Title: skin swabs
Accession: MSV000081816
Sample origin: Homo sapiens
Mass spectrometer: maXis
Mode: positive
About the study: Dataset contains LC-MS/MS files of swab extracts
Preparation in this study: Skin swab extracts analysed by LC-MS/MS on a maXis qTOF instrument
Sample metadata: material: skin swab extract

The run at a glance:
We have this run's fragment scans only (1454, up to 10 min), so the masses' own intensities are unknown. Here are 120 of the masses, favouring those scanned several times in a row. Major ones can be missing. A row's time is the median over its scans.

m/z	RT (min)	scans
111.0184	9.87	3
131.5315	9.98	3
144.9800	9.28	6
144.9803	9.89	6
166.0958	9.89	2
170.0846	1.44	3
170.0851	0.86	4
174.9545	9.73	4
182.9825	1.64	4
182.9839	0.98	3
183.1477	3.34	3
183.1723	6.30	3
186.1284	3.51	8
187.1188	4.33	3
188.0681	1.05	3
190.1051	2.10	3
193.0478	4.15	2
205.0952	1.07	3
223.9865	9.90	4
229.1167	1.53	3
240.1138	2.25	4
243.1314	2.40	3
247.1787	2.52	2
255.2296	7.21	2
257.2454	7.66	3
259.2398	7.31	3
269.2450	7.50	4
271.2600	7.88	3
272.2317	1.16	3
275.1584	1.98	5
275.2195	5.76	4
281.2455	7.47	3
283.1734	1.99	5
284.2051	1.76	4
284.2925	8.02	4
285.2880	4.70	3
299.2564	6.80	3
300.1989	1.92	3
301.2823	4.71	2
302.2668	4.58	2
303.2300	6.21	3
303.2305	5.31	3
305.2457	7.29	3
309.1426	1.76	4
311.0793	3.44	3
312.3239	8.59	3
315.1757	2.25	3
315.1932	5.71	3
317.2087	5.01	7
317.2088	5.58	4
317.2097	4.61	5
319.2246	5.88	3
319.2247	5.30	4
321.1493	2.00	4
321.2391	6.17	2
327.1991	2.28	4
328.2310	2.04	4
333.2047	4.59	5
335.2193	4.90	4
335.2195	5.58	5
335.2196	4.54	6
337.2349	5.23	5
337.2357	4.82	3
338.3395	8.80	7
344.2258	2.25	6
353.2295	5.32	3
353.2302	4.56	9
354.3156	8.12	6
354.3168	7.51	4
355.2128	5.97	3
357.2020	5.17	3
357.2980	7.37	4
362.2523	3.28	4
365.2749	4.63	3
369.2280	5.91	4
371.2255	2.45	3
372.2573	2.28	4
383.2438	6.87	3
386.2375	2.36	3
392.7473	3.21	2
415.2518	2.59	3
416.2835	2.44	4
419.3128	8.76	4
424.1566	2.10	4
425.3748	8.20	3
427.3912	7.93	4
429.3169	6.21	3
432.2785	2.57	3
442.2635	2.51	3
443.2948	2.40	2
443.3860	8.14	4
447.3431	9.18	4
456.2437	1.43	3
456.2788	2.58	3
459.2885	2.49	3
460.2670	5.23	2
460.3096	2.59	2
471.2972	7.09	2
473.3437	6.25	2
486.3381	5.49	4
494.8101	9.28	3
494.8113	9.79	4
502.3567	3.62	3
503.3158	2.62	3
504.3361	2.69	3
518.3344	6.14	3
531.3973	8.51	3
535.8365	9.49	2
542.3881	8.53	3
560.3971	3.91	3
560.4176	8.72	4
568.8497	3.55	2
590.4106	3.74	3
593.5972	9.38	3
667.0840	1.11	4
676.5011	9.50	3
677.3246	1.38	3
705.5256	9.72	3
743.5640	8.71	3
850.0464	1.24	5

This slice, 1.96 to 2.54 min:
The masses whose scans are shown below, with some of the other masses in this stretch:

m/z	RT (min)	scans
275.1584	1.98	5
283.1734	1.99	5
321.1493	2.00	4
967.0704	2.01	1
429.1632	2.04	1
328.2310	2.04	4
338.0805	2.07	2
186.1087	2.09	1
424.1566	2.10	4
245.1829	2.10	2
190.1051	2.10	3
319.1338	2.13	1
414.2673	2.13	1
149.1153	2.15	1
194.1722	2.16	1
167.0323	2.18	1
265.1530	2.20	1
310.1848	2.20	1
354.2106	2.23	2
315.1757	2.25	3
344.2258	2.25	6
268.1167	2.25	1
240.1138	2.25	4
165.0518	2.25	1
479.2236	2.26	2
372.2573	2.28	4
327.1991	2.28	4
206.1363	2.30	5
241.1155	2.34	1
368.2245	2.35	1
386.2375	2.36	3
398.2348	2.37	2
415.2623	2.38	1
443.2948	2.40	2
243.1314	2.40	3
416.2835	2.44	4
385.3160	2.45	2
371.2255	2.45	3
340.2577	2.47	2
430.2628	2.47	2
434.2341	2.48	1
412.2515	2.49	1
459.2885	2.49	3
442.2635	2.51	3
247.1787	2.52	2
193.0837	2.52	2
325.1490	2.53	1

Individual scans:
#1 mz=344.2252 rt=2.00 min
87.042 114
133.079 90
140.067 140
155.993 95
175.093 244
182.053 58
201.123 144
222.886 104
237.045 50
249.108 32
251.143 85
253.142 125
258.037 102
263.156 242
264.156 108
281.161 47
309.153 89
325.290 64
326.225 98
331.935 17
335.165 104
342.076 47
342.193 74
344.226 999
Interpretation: Ion formula probably C14H34NO8+. This scan alone may not settle the call.

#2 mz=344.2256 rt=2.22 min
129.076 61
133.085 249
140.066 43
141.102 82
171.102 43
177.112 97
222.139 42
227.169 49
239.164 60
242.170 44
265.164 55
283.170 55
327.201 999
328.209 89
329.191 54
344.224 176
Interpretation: Best structure, with high confidence: heptaethylene glycol, OCCOCCOCCOCCOCCOCCOCCO (C14H30O8, [M+NH4]+). This scan alone may not settle the call.
Possible structures for C14H30O8 [M+NH4]+ (probability):
- heptaethylene glycol, OCCOCCOCCOCCOCCOCCOCCO: 0.91
- none of these: 0.09
Annotated peaks:
- m/z 133.085 C6H13O3+
- m/z 171.102 C9H15O3+
- m/z 177.112 C8H17O4+
- m/z 265.164 C12H25O6+
- m/z 327.201 C14H31O8+
- m/z 344.224 C14H34NO8+ (precursor)

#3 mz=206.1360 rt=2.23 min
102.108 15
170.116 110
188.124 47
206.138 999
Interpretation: [M+H]+ of C9H19NO4; best candidate, uncertain: Dexpanthenol, CC(C)(CO)C(O)C(=O)NCCCO. This scan alone may not settle the call.
Possible structures for C9H19NO4 [M+H]+ (probability):
- Dexpanthenol, CC(C)(CO)C(O)C(=O)NCCCO: 0.58
- CC(O)CNC(=O)C(O)C(C)(C)CO (in silico): 0.05
- none of these: 0.37
Annotated peaks:
- m/z 170.116 C9H16NO2+
- m/z 206.138 C9H20NO4+ (precursor)

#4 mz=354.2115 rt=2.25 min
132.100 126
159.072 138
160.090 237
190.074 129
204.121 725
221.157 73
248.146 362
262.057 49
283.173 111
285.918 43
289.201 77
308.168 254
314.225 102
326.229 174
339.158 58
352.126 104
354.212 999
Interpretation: Ion formula C15H32NO8+; adduct and structure open. This scan alone may not settle the call.

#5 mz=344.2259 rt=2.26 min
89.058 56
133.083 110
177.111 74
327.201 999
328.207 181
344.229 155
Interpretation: Best structure, with high confidence: heptaethylene glycol, OCCOCCOCCOCCOCCOCCOCCO (C14H30O8, [M+NH4]+). Likely class: Organooxygen compounds.
Possible structures for C14H30O8 [M+NH4]+ (probability):
- heptaethylene glycol, OCCOCCOCCOCCOCCOCCOCCO: 0.97
- none of these: 0.03
Annotated peaks:
- m/z 89.058 C4H9O2+
- m/z 177.111 C8H17O4+
- m/z 327.201 C14H31O8+
- m/z 344.229 C14H34NO8+ (precursor)

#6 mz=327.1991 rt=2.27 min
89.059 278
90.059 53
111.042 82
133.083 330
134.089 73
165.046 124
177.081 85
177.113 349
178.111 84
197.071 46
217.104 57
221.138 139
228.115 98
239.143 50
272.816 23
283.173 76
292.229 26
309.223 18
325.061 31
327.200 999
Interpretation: Appears at about the same time as scan 2, and together they fit one molecule, C14H30O8, as [M+NH4]+ there and [M+H]+ here. That would make the ion C14H31O8+.

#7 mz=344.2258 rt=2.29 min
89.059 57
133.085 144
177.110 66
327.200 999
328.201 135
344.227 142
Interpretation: Best structure, with high confidence: heptaethylene glycol, OCCOCCOCCOCCOCCOCCOCCO (C14H30O8, [M+NH4]+). This scan alone may not settle the call.
Possible structures for C14H30O8 [M+NH4]+ (probability):
- heptaethylene glycol, OCCOCCOCCOCCOCCOCCOCCO: 0.91
- none of these: 0.09
Annotated peaks:
- m/z 89.059 C4H9O2+
- m/z 133.085 C6H13O3+
- m/z 327.200 C14H31O8+
- m/z 344.227 C14H34NO8+ (precursor)

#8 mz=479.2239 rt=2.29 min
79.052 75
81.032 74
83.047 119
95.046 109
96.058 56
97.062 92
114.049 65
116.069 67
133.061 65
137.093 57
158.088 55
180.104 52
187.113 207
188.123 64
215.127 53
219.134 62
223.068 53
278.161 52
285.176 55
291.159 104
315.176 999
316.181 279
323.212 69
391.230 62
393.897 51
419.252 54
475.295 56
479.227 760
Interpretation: Ion formula probably C20H40KO10+. Another ion of the same compound would help confirm this.

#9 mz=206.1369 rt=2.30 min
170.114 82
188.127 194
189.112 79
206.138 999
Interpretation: Ion C9H20NO4+, likely [M+H]+ of C9H19NO4; structure open.
Possible structures for C9H19NO4 [M+H]+ (probability):
- Dexpanthenol, CC(C)(CO)C(O)C(=O)NCCCO: 0.37
- 2-propylazepane-3,4,5,6-tetrol, CCCC1NCC(O)C(O)C(O)C1O: 0.09
- 2-(hydroxymethyl)-6-propylpiperidine-3,4,5-triol, CCCC1NC(CO)C(O)C(O)C1O: 0.07
- CCCC(O)C1NC(CO)C(O)C1O: 0.04
- none of these: 0.43
Annotated peaks:
- m/z 188.127 C9H18NO3+
- m/z 189.112 C9H17O4+
- m/z 206.138 C9H20NO4+ (precursor)

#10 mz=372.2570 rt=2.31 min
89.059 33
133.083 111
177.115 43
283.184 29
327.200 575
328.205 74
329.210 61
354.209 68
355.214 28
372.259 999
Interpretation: Precursor loses C2H7N to 327.200. Small ions: 89.059 C4H9O2+. Formula: undetermined. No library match.

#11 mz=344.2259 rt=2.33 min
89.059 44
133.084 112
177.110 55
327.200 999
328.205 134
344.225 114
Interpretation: Best structure, with high confidence: heptaethylene glycol, OCCOCCOCCOCCOCCOCCOCCO (C14H30O8, [M+NH4]+).
Possible structures for C14H30O8 [M+NH4]+ (probability):
- heptaethylene glycol, OCCOCCOCCOCCOCCOCCOCCO: 0.95
- none of these: 0.05
Annotated peaks:
- m/z 89.059 C4H9O2+
- m/z 133.084 C6H13O3+
- m/z 177.110 C8H17O4+
- m/z 327.200 C14H31O8+
- m/z 344.225 C14H34NO8+ (precursor)

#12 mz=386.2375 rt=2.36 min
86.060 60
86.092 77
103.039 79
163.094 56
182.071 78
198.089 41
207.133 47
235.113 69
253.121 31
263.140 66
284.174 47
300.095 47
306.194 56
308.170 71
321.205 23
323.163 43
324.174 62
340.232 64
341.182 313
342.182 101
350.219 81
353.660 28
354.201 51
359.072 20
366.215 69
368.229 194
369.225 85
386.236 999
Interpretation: Ion formula probably C20H33N3NaO3+. This scan alone may not settle the call.
Annotated peaks:
- m/z 86.060 C4H8NO+
- m/z 103.039 C4H7O3+
- m/z 182.071 C11H8N3+
- m/z 253.121 C15H18NaO2+
- m/z 340.232 C19H31N3NaO+
- m/z 341.182 C18H26N2NaO3+
- m/z 342.182 C17H25N3NaO3+
- m/z 368.229 C20H31N3NaO2+

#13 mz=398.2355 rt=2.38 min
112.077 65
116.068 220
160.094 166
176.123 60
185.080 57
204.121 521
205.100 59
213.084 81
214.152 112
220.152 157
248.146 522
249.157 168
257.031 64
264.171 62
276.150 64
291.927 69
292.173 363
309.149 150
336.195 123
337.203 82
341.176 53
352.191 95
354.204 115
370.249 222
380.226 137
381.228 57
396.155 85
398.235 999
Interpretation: Ion formula C17H36NO9+; adduct and structure open. This scan alone may not settle the call.

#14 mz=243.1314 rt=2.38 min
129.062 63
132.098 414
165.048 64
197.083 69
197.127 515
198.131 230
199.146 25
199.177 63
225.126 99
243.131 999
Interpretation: Ion formula C11H19N2O4+; adduct and structure open. This scan alone may not settle the call.

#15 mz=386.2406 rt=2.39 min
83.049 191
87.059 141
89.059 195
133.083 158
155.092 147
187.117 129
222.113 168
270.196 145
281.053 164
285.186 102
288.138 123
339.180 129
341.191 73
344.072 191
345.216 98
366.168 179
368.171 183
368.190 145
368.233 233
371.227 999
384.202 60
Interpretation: Ion formula probably C20H33N3NaO3+. This scan alone may not settle the call.

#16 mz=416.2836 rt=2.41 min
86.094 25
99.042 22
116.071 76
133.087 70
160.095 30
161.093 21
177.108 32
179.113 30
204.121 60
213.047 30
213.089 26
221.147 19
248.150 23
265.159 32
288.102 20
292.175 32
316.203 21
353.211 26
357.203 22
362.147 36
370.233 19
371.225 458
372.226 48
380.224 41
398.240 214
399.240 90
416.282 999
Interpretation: Precursor loses C2H7N to 371.225. Small ions: 116.071 C5H10NO2+, 86.094 C5H12N+. Formula: undetermined. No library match.

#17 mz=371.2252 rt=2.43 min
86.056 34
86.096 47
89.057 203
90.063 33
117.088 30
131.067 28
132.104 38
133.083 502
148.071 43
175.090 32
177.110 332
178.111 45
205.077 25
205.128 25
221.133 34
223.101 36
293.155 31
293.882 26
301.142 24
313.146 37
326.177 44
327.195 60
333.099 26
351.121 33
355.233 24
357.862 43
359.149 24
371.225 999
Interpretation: Ion formula probably C16H35O9+. This scan alone may not settle the call.

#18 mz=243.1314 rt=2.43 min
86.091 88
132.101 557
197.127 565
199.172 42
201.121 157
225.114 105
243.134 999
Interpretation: [M+H]+ of C11H18N2O4; a weak lead is Pyroglutamylleucine, CC(C)CC(NC(=O)C1CCC(=O)N1)C(=O)O or something close to it.
Possible structures for C11H18N2O4 [M+H]+ (probability):
- Pyroglutamylleucine, CC(C)CC(NC(=O)C1CCC(=O)N1)C(=O)O: 0.43
- PyroglutamylIsoleucine, CCC(C)C(NC(=O)C1CCC(=O)N1)C(=O)O: 0.09
- none of these: 0.48
Annotated peaks:
- m/z 132.101 C6H14NO2+
- m/z 197.127 C10H17N2O2+
- m/z 201.121 C9H17N2O3+
- m/z 243.134 C11H19N2O4+ (precursor)

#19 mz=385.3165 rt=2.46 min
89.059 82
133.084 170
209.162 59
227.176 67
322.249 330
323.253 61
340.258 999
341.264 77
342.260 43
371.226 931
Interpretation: Precursor loses C2H7N to 340.258. Small ions: 89.059 C4H9O2+. Formula: undetermined. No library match.

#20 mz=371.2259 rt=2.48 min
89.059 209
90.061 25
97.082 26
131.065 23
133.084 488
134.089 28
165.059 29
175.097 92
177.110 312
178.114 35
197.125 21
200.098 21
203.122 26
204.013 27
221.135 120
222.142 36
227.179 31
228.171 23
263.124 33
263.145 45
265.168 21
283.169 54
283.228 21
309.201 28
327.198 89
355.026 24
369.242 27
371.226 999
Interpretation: Ion formula probably C16H35O9+. This scan alone may not settle the call.
Annotated peaks:
- m/z 89.059 C4H9O2+
- m/z 133.084 C6H13O3+
- m/z 175.097 C8H15O4+
- m/z 177.110 C8H17O4+
- m/z 327.198 C14H31O8+
- m/z 371.226 C16H35O9+ (precursor)

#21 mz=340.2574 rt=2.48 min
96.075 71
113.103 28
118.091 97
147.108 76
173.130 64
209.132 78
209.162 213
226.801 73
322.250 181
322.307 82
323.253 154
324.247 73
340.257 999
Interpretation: Ion C18H34N3O3+, likely [M+H]+ of C18H33N3O3; structure open. This scan alone may not settle the call.
Possible structures for C18H33N3O3 [M+H]+ (probability):
- O=C1CCCCCNC(=O)CCCCCNC(=O)CCCCCN1: 0.35
- 1-[4,6-bis(1-hydroxypentyl)-1,3,5-triazin-2-yl]pentan-1-ol, CCCCC(O)c1nc(C(O)CCCC)nc(C(O)CCCC)n1: 0.03
- none of these: 0.62
Annotated peaks:
- m/z 173.130 C13H17+
- m/z 209.162 C12H21N2O+
- m/z 322.250 C18H32N3O2+
- m/z 340.257 C18H34N3O3+ (precursor)

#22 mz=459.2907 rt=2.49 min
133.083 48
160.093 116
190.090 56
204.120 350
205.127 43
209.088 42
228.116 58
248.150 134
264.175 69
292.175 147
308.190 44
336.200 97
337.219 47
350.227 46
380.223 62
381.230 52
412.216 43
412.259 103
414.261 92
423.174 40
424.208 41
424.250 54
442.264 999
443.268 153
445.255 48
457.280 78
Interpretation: Ion formula probably C19H43N2O10+. Another ion of the same compound would help confirm this.
Annotated peaks:
- m/z 248.150 C11H22NO5+
- m/z 337.219 C16H33O7+
- m/z 424.250 C19H38NO9+
- m/z 442.264 C19H40NO10+

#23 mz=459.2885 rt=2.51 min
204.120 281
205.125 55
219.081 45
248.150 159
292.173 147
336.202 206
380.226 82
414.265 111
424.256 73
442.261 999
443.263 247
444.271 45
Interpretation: Ion formula probably C19H43N2O10+. Another ion of the same compound would help confirm this.
Annotated peaks:
- m/z 204.120 C9H18NO4+
- m/z 219.081 C16H11O+
- m/z 248.150 C11H22NO5+
- m/z 380.226 C17H34NO8+
- m/z 414.265 C18H40NO9+
- m/z 424.256 C19H38NO9+
- m/z 442.261 C19H40NO10+

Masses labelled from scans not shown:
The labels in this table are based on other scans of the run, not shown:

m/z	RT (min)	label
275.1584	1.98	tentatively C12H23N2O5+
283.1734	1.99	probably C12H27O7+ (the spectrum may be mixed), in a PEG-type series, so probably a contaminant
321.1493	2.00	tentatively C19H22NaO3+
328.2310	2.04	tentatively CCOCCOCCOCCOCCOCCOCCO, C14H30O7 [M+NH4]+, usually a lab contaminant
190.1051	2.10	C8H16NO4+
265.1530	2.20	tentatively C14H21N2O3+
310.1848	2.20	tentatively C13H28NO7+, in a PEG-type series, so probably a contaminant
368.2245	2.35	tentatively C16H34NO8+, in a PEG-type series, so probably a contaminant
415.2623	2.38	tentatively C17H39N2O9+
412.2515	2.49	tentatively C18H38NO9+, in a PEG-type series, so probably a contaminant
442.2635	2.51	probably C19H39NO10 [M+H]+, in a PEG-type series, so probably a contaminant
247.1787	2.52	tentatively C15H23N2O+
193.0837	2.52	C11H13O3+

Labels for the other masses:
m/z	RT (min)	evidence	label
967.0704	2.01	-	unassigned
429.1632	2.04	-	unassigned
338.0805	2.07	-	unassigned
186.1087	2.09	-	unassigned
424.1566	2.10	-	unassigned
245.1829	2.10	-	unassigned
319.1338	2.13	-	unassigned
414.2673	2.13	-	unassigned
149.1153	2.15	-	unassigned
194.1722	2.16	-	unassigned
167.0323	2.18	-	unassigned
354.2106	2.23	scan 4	probably C15H32NO8+, in a PEG-type series, so probably a contaminant
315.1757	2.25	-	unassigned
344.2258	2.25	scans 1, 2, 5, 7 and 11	likely heptaethylene glycol, C14H30O8 [M+NH4]+, usually a lab contaminant
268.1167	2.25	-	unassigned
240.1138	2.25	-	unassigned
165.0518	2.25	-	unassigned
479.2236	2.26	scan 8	tentatively C20H40KO10+
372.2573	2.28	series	probably an ethoxylated polymer, in a series with steps of C2H4O
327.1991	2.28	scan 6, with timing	probably [M+H]+ of the molecule that gives 344.2258 (likely heptaethylene glycol), usually a lab contaminant
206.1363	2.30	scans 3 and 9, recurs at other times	tentatively Dexpanthenol, C9H19NO4 [M+H]+ (perhaps background, or a peak's tail)
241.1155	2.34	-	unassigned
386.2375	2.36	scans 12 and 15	tentatively C20H33N3NaO3+
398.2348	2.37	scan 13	probably C17H36NO9+, in a PEG-type series, so probably a contaminant
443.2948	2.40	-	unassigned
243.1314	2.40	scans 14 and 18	tentatively Pyroglutamylleucine or an isomer, C11H18N2O4 [M+H]+
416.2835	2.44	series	probably an ethoxylated polymer, in a series with steps of C2H4O
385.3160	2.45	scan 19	unassigned
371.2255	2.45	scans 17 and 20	tentatively C16H35O9+, in a PEG-type series, so probably a contaminant
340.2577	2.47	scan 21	probably C18H33N3O3 [M+H]+
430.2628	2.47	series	probably an ethoxylated polymer, in a series with steps of C2H4O
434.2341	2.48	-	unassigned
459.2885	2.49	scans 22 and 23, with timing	probably [M+NH4]+ of the molecule that gives 442.2635 (C19H39NO10), in a PEG-type series, so probably a contaminant
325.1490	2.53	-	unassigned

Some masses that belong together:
- At 2.25 min, 2 masses probably come from one molecule, likely heptaethylene glycol (C14H30O8), usually a lab contaminant: 344.2258 [M+NH4]+ and 327.1991 [M+H]+.
- At 2.51 min, 2 masses probably come from one molecule, C19H39NO10, in a PEG-type series, so probably a contaminant: 442.2635 [M+H]+ and 459.2885 [M+NH4]+.